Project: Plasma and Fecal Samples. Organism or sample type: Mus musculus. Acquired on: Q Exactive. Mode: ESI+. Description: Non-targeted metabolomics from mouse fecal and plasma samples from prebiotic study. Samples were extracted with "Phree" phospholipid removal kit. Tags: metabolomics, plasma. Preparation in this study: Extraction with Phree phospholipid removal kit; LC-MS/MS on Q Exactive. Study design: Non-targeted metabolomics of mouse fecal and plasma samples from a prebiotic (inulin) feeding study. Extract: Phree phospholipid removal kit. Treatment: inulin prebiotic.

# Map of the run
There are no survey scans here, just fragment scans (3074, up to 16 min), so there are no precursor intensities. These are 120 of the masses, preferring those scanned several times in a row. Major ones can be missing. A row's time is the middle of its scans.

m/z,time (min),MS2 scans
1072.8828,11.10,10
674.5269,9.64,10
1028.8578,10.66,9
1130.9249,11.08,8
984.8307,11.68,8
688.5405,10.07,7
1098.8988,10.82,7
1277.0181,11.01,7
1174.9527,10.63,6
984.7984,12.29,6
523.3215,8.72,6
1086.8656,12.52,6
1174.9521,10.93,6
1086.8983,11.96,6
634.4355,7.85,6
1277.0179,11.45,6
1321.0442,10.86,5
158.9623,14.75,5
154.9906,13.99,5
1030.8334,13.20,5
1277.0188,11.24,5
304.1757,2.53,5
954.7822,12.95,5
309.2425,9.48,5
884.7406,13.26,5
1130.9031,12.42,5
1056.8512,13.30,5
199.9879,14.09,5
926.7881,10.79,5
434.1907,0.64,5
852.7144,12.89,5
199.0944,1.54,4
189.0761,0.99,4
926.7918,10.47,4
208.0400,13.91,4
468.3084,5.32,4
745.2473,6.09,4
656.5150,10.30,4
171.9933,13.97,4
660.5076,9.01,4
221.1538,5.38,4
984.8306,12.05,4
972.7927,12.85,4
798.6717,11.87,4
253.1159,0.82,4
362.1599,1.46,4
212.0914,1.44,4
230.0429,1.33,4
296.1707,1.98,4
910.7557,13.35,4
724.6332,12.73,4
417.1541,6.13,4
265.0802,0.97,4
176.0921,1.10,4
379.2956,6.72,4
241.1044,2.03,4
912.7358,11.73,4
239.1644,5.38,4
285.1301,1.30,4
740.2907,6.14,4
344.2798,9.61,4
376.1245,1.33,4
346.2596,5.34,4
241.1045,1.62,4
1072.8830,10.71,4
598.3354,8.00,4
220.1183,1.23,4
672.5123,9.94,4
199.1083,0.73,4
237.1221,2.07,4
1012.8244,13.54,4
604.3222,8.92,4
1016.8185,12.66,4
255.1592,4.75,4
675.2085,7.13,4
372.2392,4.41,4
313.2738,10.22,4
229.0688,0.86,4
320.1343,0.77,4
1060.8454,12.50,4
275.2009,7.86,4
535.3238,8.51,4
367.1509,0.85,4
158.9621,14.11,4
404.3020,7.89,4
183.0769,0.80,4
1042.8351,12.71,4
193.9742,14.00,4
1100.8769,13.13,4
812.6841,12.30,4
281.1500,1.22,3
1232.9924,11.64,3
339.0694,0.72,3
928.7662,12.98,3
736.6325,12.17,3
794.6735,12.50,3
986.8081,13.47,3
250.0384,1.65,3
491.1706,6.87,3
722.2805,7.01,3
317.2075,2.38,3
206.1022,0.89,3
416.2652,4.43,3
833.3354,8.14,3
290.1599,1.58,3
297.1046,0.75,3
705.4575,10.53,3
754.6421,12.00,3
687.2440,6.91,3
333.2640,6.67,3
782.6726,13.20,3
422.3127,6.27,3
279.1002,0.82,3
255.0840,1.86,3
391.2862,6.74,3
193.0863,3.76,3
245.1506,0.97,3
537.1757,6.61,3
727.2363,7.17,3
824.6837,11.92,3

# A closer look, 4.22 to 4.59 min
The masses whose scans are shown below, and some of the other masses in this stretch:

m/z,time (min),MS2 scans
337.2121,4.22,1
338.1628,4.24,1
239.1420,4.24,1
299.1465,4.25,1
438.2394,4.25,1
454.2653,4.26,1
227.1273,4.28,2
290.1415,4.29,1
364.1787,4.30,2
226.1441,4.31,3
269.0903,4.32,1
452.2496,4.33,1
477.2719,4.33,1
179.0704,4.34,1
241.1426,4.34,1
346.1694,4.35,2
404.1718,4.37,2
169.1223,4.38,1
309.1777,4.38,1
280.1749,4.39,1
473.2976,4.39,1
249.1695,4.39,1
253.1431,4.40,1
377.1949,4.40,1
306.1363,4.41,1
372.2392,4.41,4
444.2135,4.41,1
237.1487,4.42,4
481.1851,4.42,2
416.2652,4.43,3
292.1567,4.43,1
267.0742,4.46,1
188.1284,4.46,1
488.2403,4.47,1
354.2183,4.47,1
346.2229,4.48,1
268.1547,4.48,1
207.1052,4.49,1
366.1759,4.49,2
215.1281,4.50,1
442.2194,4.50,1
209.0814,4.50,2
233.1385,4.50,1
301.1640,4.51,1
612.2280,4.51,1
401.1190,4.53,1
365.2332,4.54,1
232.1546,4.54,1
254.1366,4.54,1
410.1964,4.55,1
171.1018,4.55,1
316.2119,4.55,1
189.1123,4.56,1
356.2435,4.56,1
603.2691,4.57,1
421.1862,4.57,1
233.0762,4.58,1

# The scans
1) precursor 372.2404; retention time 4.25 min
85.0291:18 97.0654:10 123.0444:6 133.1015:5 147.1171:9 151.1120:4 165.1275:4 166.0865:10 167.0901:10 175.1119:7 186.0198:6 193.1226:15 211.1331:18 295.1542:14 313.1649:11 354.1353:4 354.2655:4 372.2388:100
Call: [M+H]+ of CAR 12:2;O2, C19H33NO6 (rule-based lipid annotation).
Assigned peaks:
  85.0291 C4H5O2+
  97.0654 C6H9O+
  123.0444 C7H7O2+
  133.1015 C10H13+
  147.1171 C11H15+
  151.1120 C10H15O+
  165.1275 C11H17O+
  166.0865 C9H12NO2+
  175.1119 C12H15O+
  193.1226 C12H17O2+ (loss of C7H17NO4)
  211.1331 C12H19O3+ (loss of C7H15NO3)
  295.1542 C16H23O5+
  313.1649 C16H25O6+ (loss of C3H9N)
  372.2388 C19H34NO6+ (precursor)

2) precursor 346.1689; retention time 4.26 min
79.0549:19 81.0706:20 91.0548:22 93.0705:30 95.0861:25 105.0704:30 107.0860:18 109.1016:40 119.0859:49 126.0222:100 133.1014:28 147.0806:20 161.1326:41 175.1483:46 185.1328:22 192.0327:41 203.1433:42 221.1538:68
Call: A weak lead: FA 14:3;O amide of taurine, C16H27NO5S, [M+H]+. (p = 0.80).
Assigned peaks:
  79.0549 C6H7+
  81.0706 C6H9+
  91.0548 C7H7+
  93.0705 C7H9+
  95.0861 C7H11+
  105.0704 C8H9+
  107.0860 C8H11+
  109.1016 C8H13+
  119.0859 C9H11+
  126.0222 C2H8NO3S+
  133.1014 C10H13+
  147.0806 C10H11O+
  161.1326 C12H17+ (loss of C4H11NO5S)
  175.1483 C13H19+ (loss of C3H9NO5S)
  185.1328 C14H17+
  192.0327 C6H10NO4S+ (loss of C10H18O)
  203.1433 C14H19O+
  221.1538 C14H21O2+ (loss of C2H7NO3S)

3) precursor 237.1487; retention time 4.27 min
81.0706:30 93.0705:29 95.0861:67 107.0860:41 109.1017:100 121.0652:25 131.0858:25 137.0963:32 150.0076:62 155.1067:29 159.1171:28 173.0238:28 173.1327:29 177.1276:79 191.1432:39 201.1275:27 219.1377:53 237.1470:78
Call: Composition C14H21O3+; not identified further. (p = 1.00).
Assigned peaks:
  81.0706 C6H9+ (loss of C8H12O3)
  93.0705 C7H9+ (loss of C7H12O3)
  95.0861 C7H11+ (loss of C7H10O3)
  107.0860 C8H11+ (loss of C6H10O3)
  109.1017 C8H13+ (loss of C6H8O3)
  121.0652 C8H9O+ (loss of C6H12O2)
  131.0858 C10H11+ (loss of C4H10O3)
  137.0963 C9H13O+ (loss of C5H8O2)
  155.1067 C9H15O2+ (loss of C5H6O)
  159.1171 C12H15+ (loss of C2H6O3)
  173.1327 C13H17+ (loss of CH2O2 + H2O)
  177.1276 C12H17O+ (loss of C2H4O2)
  191.1432 C13H19O+ (loss of CH2O2)
  201.1275 C14H17O+ (loss of 2 H2O)
  219.1377 C14H19O2+ (loss of H2O)
  237.1470 C14H21O3+ (precursor)

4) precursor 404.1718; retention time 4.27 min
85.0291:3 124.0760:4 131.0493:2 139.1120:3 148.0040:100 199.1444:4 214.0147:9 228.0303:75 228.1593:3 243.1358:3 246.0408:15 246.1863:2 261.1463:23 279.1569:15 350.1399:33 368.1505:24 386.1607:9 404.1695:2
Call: Losses from the precursor: 2 H2O to 368.1505, 3 H2O to 350.1399. Formula: undetermined. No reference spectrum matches.

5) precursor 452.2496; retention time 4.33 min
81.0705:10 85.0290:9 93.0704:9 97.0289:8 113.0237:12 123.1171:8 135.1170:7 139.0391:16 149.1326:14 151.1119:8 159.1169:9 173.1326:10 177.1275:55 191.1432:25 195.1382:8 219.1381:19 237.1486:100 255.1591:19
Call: C20H38NO10+; most likely C20H34O10 as [M+NH4]+. No structure assigned. (p = 0.99).
Assigned peaks:
  81.0705 C6H9+
  85.0290 C4H5O2+
  93.0704 C7H9+
  97.0289 C5H5O2+
  113.0237 C5H5O3+
  123.1171 C9H15+
  135.1170 C10H15+
  139.0391 C7H7O3+
  149.1326 C11H17+
  151.1119 C10H15O+
  159.1169 C12H15+
  173.1326 C13H17+
  177.1275 C12H17O+
  191.1432 C13H19O+
  195.1382 C12H19O2+
  219.1381 C14H19O2+
  237.1486 C14H21O3+
  255.1591 C14H23O4+ (loss of C6H15NO6)

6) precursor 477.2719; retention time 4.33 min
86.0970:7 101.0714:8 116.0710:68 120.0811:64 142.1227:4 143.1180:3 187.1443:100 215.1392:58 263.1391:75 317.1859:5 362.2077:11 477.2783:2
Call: C24H37N4O6+; most likely C24H36N4O6 as [M+H]+. No structure assigned. (p = 0.99). Class: Polypeptides.
Possible structures for C24H36N4O6 [M+H]+ (probability):
  CCC(C)C(NC(=O)C(N)C(C)O)C(=O)NC(Cc1ccccc1)C(=O)N1CCCC1C(=O)O (in silico), p=0.19
  CC(C)CC(NC(=O)C(N)C(C)O)C(=O)NC(Cc1ccccc1)C(=O)N1CCCC1C(=O)O (in silico), p=0.03
  other, p=0.78
Assigned peaks:
  86.0970 C5H12N+
  101.0714 C4H9N2O+
  116.0710 C5H10NO2+
  120.0811 C8H10N+
  187.1443 C9H19N2O2+
  215.1392 C10H19N2O3+
  263.1391 C14H19N2O3+
  317.1859 C18H25N2O3+ (loss of C6H12N2O3)
  362.2077 C19H28N3O4+ (loss of C5H9NO2)

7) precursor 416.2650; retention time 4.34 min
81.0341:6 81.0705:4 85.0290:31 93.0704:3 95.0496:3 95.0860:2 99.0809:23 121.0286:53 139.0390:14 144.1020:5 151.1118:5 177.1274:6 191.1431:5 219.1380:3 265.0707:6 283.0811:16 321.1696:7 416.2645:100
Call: Composition C21H38NO7+; not identified further. (p = 0.93). Class: Fatty Acyls.
Assigned peaks:
  81.0341 C5H5O+
  81.0705 C6H9+
  85.0290 C4H5O2+
  93.0704 C7H9+
  95.0496 C6H7O+
  95.0860 C7H11+
  99.0809 C6H11O+
  121.0286 C7H5O2+
  139.0390 C7H7O3+
  144.1020 C7H14NO2+
  151.1118 C10H15O+
  177.1274 C12H17O+
  191.1431 C13H19O+
  219.1380 C14H19O2+
  321.1696 C18H25O5+
  416.2645 C21H38NO7+ (precursor)

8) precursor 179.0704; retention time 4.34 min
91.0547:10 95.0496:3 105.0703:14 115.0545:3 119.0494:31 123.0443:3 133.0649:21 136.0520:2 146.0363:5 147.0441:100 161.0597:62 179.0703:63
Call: Level 2: Coniferyl aldehyde | C10H10O3 | [M+H]+ | c1(OC)cc(C=CC=O)ccc1O. Belongs to Benzenoids > Phenols.
Assigned peaks:
  91.0547 C7H7+ benzyl/tropylium
  95.0496 C6H7O+ (loss of C4H4O2)
  105.0703 C8H9+ (loss of C2H2O3)
  115.0545 C9H7+ (loss of CH2O2 + H2O)
  119.0494 C8H7O+ (loss of C2H4O2)
  123.0443 C7H7O2+ (piece *c1ccc(O)c(OC)c1)
  133.0649 C9H9O+ (loss of CH2O2)
  147.0441 C9H7O2+ coumaroyl acylium
  161.0597 C10H9O2+ (loss of H2O)
  179.0703 C10H11O3+ (precursor)

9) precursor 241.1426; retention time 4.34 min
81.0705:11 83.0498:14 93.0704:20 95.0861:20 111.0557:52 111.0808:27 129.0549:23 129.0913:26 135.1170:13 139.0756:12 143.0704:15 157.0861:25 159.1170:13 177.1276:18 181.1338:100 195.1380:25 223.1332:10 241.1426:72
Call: Losses from the precursor: H2O to 223.1332, CH2O2 to 195.1380, CH2O2 + H2O to 177.1276. Low-mass fragments fit 135.1170 C10H15+, 129.0913 C7H13O2+, 129.0549 C6H9O3+, 111.0808 C7H11O+, 95.0861 C7H11+, 93.0704 C7H9+, 83.0498 C5H7O+, 81.0705 C6H9+. Formula: undetermined. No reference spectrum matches.

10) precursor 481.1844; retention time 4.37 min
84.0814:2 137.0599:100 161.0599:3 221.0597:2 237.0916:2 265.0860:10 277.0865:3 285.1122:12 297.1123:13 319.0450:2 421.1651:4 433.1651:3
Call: Tentative composition C27H29O8+. (p = 0.86).
Assigned peaks:
  137.0599 C8H9O2+
  265.0860 C17H13O3+
  285.1122 C17H17O4+ (loss of C10H12O4)
  297.1123 C18H17O4+ (loss of C9H12O4)

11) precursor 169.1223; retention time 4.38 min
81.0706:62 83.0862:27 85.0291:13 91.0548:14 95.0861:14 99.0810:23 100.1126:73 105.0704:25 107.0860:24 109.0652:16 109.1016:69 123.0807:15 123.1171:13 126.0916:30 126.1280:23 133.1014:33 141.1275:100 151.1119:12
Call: Composition C10H17O2+; not identified further. (p = 1.00).
Assigned peaks:
  81.0706 C6H9+ (loss of C4H8O2)
  83.0862 C6H11+ (loss of C4H6O2)
  85.0291 C4H5O2+ (loss of C6H12)
  91.0548 C7H7+
  95.0861 C7H11+ (loss of C3H6O2)
  99.0810 C6H11O+ (loss of C4H6O)
  105.0704 C8H9+
  107.0860 C8H11+ (loss of C2H6O2)
  109.0652 C7H9O+ (loss of C3H8O)
  109.1016 C8H13+ (loss of C2H4O2)
  123.0807 C8H11O+ (loss of C2H6O)
  123.1171 C9H15+ (loss of CH2O2)
  133.1014 C10H13+ (loss of 2 H2O)
  141.1275 C9H17O+ (loss of CO)
  151.1119 C10H15O+ (loss of H2O)

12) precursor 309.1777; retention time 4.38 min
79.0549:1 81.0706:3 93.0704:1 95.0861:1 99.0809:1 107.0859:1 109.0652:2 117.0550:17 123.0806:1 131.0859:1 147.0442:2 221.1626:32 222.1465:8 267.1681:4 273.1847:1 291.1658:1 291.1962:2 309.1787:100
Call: Tentative composition C14H26N2NaO4+. (p = 0.60).
Assigned peaks:
  81.0706 C6H9+
  109.0652 C7H9O+
  117.0550 C5H9O3+ (loss of C9H17N2NaO)
  147.0442 C9H7O2+
  221.1626 C11H22N2NaO+ (loss of C3H4O3)
  222.1465 C11H21NNaO2+ (loss of C3H5NO2)
  267.1681 C12H24N2NaO3+ (loss of C2H2O)
  309.1787 C14H26N2NaO4+ (precursor)

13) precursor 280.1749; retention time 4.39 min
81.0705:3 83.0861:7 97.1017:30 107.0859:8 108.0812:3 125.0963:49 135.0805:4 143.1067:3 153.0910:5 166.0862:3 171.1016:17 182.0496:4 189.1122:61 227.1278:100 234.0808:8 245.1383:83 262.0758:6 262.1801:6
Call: C12H26NO6+; most likely C12H22O6 as [M+NH4]+. No structure assigned. (p = 0.98).
Assigned peaks:
  83.0861 C6H11+ (loss of C6H15NO6)
  97.1017 C7H13+ (loss of C5H13NO6)
  107.0859 C8H11+
  125.0963 C8H13O+
  135.0805 C9H11O+
  153.0910 C9H13O2+
  171.1016 C9H15O3+
  189.1122 C9H17O4+ (loss of C3H9NO2)
  227.1278 C12H19O4+ (loss of 2 H2O + NH3)
  245.1383 C12H21O5+ (loss of H2O + NH3)

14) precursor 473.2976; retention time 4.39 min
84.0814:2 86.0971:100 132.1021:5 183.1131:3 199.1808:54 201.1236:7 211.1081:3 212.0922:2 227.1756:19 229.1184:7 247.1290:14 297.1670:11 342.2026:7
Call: C22H41N4O7+; most likely C22H40N4O7 as [M+H]+. No structure assigned. (p = 0.93).
Assigned peaks:
  86.0971 C5H12N+
  132.1021 C6H14NO2+
  199.1808 C11H23N2O+
  201.1236 C9H17N2O3+
  227.1756 C12H23N2O2+
  229.1184 C10H17N2O4+
  247.1290 C10H19N2O5+
  297.1670 C11H25N2O7+ (loss of C11H16N2)
  342.2026 C16H28N3O5+ (loss of C6H13NO2)

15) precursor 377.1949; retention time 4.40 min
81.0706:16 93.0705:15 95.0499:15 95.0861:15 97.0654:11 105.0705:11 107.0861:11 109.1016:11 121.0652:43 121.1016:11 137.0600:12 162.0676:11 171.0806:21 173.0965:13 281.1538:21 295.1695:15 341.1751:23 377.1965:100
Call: Losses from the precursor: 2 H2O to 341.1751. Low-mass fragments fit 121.1016 C9H13+, 121.0652 C8H9O+, 109.1016 C8H13+, 107.0861 C8H11+, 105.0705 C8H9+, 97.0654 C6H9O+, 95.0861 C7H11+, 95.0499 C6H7O+, 93.0705 C7H9+, 81.0706 C6H9+. Formula: undetermined. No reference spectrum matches.

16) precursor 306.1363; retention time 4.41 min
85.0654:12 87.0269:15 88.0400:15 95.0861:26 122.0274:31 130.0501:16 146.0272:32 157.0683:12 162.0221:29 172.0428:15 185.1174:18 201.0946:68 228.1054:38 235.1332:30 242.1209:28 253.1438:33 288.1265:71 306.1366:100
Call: Tentative composition C13H24NO5S+. (p = 0.69).
Assigned peaks:
  85.0654 C5H9O+
  87.0269 C4H7S+
  88.0400 C3H6NO2+
  95.0861 C7H11+
  122.0274 C3H8NO2S+ (loss of C10H16O3)
  130.0501 C5H8NO3+ (loss of C8H16O2S)
  146.0272 C5H8NO2S+ (loss of C8H16O3)
  157.0683 C8H13OS+ (loss of C5H11NO4)
  162.0221 C5H8NO3S+ (loss of C8H16O2)
  172.0428 C7H10NO2S+ (loss of C6H14O3)
  185.1174 C10H17O3+ (loss of C3H7NO2S)
  201.0946 C10H17O2S+ (loss of C3H7NO3)
  228.1054 C11H18NO2S+ (loss of C2H6O3)
  242.1209 C12H20NO2S+ (loss of CH2O2 + H2O)
  288.1265 C13H22NO4S+ (loss of H2O)
  306.1366 C13H24NO5S+ (precursor)

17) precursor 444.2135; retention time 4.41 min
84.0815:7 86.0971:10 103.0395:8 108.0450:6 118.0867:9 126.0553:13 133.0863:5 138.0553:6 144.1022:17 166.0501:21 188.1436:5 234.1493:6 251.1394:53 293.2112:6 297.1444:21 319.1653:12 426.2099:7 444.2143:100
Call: C23H30N3O6+; most likely C23H29N3O6 as [M+H]+. No structure assigned. (p = 0.88). Class: Carboxylic acids and derivatives.
Assigned peaks:
  84.0815 C5H10N+
  86.0971 C5H12N+
  103.0395 C4H7O3+
  108.0450 C6H6NO+
  118.0867 C5H12NO2+
  126.0553 C6H8NO2+
  138.0553 C7H8NO2+
  144.1022 C7H14NO2+
  166.0501 C8H8NO3+
  188.1436 C13H18N+
  234.1493 C14H20NO2+
  251.1394 C13H19N2O3+ (loss of C10H11NO3)
  297.1444 C14H21N2O5+ (loss of C9H9NO)
  319.1653 C17H23N2O4+ (loss of C6H7NO2)
  444.2143 C23H30N3O6+ (precursor)

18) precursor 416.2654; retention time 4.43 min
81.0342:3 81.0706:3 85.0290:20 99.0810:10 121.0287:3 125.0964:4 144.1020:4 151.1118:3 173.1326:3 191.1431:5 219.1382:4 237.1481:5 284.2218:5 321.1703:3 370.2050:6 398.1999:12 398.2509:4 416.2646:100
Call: C21H38NO7+; most likely C21H37NO7 as [M+H]+. No structure assigned. A better scan would help confirm this. (p = 0.84).
Assigned peaks:
  81.0342 C5H5O+
  81.0706 C6H9+
  85.0290 C4H5O2+
  99.0810 C6H11O+
  121.0287 C7H5O2+
  125.0964 C8H13O+
  144.1020 C7H14NO2+
  151.1118 C10H15O+
  173.1326 C13H17+
  191.1431 C13H19O+
  219.1382 C14H19O2+
  237.1481 C14H21O3+ (loss of C7H17NO4)
  284.2218 C16H30NO3+ (loss of C5H8O4)
  321.1703 C18H25O5+
  416.2646 C21H38NO7+ (precursor)

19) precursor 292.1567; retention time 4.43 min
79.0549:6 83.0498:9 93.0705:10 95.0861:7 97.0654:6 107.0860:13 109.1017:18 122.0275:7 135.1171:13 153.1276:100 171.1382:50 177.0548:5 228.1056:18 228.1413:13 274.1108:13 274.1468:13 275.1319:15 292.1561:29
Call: Losses from the precursor: H2O to 274.1468, CH2O2 + H2O to 228.1413. Tentative formulas, best first: C13H26NO4S+ 0.84. Top candidate: [M+H]+ of C13H25NO4S. Assuming C13H26NO4S+: assigned product ions: 275.1319 C13H23O4S+, 274.1468 C13H24NO3S+, 228.1413 C12H22NOS+, 228.1056 C11H18NO2S+, 171.1382 C10H19O2+, 153.1276 C10H17O+, 135.1171 C10H15+, 122.0275 C3H8NO2S+, 109.1017 C8H13+, 107.0860 C8H11+, 97.0654 C6H9O+, 95.0861 C7H11+, 93.0705 C7H9+, 83.0498 C5H7O+, 79.0549 C6H7+. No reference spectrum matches.

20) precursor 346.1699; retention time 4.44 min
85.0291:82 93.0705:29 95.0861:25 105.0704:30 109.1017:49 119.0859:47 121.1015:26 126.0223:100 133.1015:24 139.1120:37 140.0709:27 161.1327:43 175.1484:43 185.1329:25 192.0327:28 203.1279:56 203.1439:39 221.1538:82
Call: A weak lead: FA 14:3;O amide of taurine, C16H27NO5S, [M+H]+. (p = 0.78).
Assigned peaks:
  85.0291 C4H5O2+
  93.0705 C7H9+
  95.0861 C7H11+
  105.0704 C8H9+
  109.1017 C8H13+
  119.0859 C9H11+
  121.1015 C9H13+
  126.0223 C2H8NO3S+
  133.1015 C10H13+
  139.1120 C9H15O+
  140.0709 C7H10NO2+
  161.1327 C12H17+ (loss of C4H11NO5S)
  175.1484 C13H19+ (loss of C3H9NO5S)
  185.1329 C14H17+
  192.0327 C6H10NO4S+ (loss of C10H18O)
  203.1279 C10H19O4+ (loss of C6H9NOS)
  203.1439 C14H19O+
  221.1538 C14H21O2+ (loss of C2H7NO3S)

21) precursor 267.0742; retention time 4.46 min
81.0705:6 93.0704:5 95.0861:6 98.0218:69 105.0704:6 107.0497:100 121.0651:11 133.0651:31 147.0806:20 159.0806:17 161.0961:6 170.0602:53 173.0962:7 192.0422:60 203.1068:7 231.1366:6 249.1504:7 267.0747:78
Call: C13H12N2NaO3+; most likely C13H12N2O3 as [M+Na]+. No structure assigned. (p = 0.91).
Possible structures for C13H12N2O3 [M+Na]+ (probability):
  Indolyl-3-acryloylglycine, O=C(O)CNC(=O)C=Cc1c[nH]c2ccccc12, p=0.18
  2-[3-(1H-indol-2-yl)prop-2-enoylamino]acetic acid, O=C(O)CNC(=O)C=Cc1cc2ccccc2[nH]1, p=0.18
  other, p=0.64
Assigned peaks:
  81.0705 C6H9+ (loss of C7H3N2NaO3)
  93.0704 C7H9+ (loss of C6H3N2NaO3)
  98.0218 C2H5NNaO2+ (loss of C11H7NO)
  105.0704 C8H9+ (loss of C5H3N2NaO3)
  107.0497 C7H7O+ (loss of C6H5N2NaO2)
  121.0651 C8H9O+ (loss of C5H3N2NaO2)
  133.0651 C9H9O+ (loss of C4H3N2NaO2)
  147.0806 C10H11O+ (loss of C3HN2NaO2)
  159.0806 C11H11O+ (loss of C2HN2NaO2)
  170.0602 C11H8NO+ (loss of C2H4NNaO2)
  192.0422 C11H7NNaO+ (loss of C2H5NO2)
  267.0747 C13H12N2NaO3+ (precursor)

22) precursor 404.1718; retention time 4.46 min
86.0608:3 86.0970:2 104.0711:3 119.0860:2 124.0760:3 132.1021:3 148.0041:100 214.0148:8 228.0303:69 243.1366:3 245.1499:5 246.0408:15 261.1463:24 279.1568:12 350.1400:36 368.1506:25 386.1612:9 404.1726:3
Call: Losses from the precursor: 2 H2O to 368.1506, 3 H2O to 350.1400. Formula: undetermined. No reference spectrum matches.

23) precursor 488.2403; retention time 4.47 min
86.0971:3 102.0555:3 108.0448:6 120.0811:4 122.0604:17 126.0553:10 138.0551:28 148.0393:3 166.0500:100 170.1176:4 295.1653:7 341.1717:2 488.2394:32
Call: Low-mass fragments fit 126.0553 C6H8NO2+, 122.0604 C7H8NO+, 108.0448 C6H6NO+. Tentative formulas, best first: C25H34N3O7+ 0.14. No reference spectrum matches.

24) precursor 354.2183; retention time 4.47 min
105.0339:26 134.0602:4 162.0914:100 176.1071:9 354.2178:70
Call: [M+H]+ of C21H27N3O2, probably N-[4-(3-benzamidopropylamino)butyl]benzamide, O=C(NCCCCNCCCNC(=O)c1ccccc1)c1ccccc1. (p = 0.72). Class: Benzene and substituted derivatives.
Possible structures for C21H27N3O2 [M+H]+ (probability):
  N-[4-(3-benzamidopropylamino)butyl]benzamide, O=C(NCCCCNCCCNC(=O)c1ccccc1)c1ccccc1, p=0.72
  other, p=0.28
Assigned peaks:
  105.0339 C7H5O+ benzoyl
  162.0914 C10H12NO+ (piece *CCCNC(=O)c1ccccc1)
  176.1071 C11H14NO+ (piece *CCCCNC(=O)c1ccccc1)
  354.2178 C21H28N3O2+ (precursor)

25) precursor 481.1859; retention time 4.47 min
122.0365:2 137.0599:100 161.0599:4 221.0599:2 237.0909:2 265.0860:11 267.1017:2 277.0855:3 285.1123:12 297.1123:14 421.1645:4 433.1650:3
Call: Tentative composition C27H29O8+. (p = 0.86).
Assigned peaks:
  137.0599 C8H9O2+
  265.0860 C17H13O3+
  285.1123 C17H17O4+ (loss of C10H12O4)
  297.1123 C18H17O4+ (loss of C9H12O4)

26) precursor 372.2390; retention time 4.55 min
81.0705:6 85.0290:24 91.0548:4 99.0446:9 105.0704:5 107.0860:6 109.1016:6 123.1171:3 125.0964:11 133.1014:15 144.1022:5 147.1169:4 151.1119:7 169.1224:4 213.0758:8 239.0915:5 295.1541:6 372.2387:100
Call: CAR 12:2;O2, C19H33NO6, [M+H]+; acylcarnitine by its class-specific fragments.
Assigned peaks:
  81.0705 C6H9+
  85.0290 C4H5O2+
  91.0548 C7H7+
  99.0446 C5H7O2+
  105.0704 C8H9+
  107.0860 C8H11+
  109.1016 C8H13+
  123.1171 C9H15+
  125.0964 C8H13O+
  133.1014 C10H13+
  144.1022 C7H14NO2+
  147.1169 C11H15+
  151.1119 C10H15O+
  169.1224 C10H17O2+
  213.0758 C10H13O5+ (loss of C9H21NO)
  295.1541 C16H23O5+
  372.2387 C19H34NO6+ (precursor)

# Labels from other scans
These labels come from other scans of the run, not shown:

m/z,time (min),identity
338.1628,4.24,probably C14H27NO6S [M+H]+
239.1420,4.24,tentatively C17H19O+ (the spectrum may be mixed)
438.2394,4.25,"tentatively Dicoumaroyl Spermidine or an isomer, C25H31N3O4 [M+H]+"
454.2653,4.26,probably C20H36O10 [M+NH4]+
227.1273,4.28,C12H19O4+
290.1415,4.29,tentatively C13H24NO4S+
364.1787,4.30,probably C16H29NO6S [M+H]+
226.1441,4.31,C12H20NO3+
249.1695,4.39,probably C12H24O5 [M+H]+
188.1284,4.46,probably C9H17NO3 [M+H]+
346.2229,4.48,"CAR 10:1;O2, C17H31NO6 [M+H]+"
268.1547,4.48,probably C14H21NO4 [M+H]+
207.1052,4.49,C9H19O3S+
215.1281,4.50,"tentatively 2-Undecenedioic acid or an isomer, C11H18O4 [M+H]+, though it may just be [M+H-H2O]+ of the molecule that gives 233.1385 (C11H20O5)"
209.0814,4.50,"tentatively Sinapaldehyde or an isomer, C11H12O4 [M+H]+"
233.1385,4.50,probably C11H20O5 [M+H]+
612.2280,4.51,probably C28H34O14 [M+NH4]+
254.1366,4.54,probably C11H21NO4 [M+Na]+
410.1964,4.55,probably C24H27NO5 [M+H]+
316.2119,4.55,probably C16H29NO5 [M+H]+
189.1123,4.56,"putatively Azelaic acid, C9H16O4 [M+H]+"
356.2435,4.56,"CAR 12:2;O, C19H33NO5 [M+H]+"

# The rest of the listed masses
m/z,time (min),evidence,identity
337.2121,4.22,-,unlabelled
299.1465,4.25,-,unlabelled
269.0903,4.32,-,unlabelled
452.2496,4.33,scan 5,probably C20H34O10 [M+NH4]+
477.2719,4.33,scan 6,probably C24H36N4O6 [M+H]+
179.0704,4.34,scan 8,"putatively Coniferyl aldehyde, C10H10O3 [M+H]+"
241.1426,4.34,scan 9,unlabelled
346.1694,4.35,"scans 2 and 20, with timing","tentatively FA 14:3;O amide of taurine, C16H27NO5S [M+H]+, though it may just be [M+H-H2O]+ of the molecule that gives 364.1787 (C16H29NO6S)"
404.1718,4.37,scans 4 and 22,unlabelled
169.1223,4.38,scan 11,C10H17O2+
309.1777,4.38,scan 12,tentatively C14H26N2NaO4+
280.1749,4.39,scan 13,probably C12H22O6 [M+NH4]+
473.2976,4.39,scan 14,probably C22H40N4O7 [M+H]+
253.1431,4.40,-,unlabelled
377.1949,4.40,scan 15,unlabelled
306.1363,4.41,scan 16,tentatively C13H24NO5S+
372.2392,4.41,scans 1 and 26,"CAR 12:2;O2, C19H33NO6 [M+H]+"
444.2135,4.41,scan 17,probably C23H29N3O6 [M+H]+
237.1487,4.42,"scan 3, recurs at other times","C14H21O3+ (perhaps background, or a peak's tail)"
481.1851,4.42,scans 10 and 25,tentatively C27H29O8+
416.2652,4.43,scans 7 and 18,probably C21H37NO7 [M+H]+
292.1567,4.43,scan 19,unlabelled
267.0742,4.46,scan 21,probably C13H12N2O3 [M+Na]+
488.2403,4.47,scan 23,unlabelled
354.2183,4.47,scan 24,"likely N-[4-(3-benzamidopropylamino)butyl]benzamide, C21H27N3O2 [M+H]+"
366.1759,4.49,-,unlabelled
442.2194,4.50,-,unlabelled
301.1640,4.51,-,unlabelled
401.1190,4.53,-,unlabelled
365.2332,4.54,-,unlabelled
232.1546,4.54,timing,probably [M+H]+ of the molecule that gives 254.1366 (C11H21NO4)
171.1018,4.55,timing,probably [M+H-H2O]+ of the molecule that gives 189.1123 (putatively Azelaic acid)
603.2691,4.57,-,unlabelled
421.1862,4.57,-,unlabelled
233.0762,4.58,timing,probably [M+2Na-H]+ of the molecule that gives 189.1123 (putatively Azelaic acid)

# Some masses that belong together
- At 4.54 min, 2 masses probably come from one molecule, C11H21NO4: 254.1366 [M+Na]+ and 232.1546 [M+H]+.
- At 4.56 min, 3 masses probably come from one molecule, putatively Azelaic acid (C9H16O4): 189.1123 [M+H]+, 171.1018 [M+H-H2O]+ and 233.0762 [M+2Na-H]+.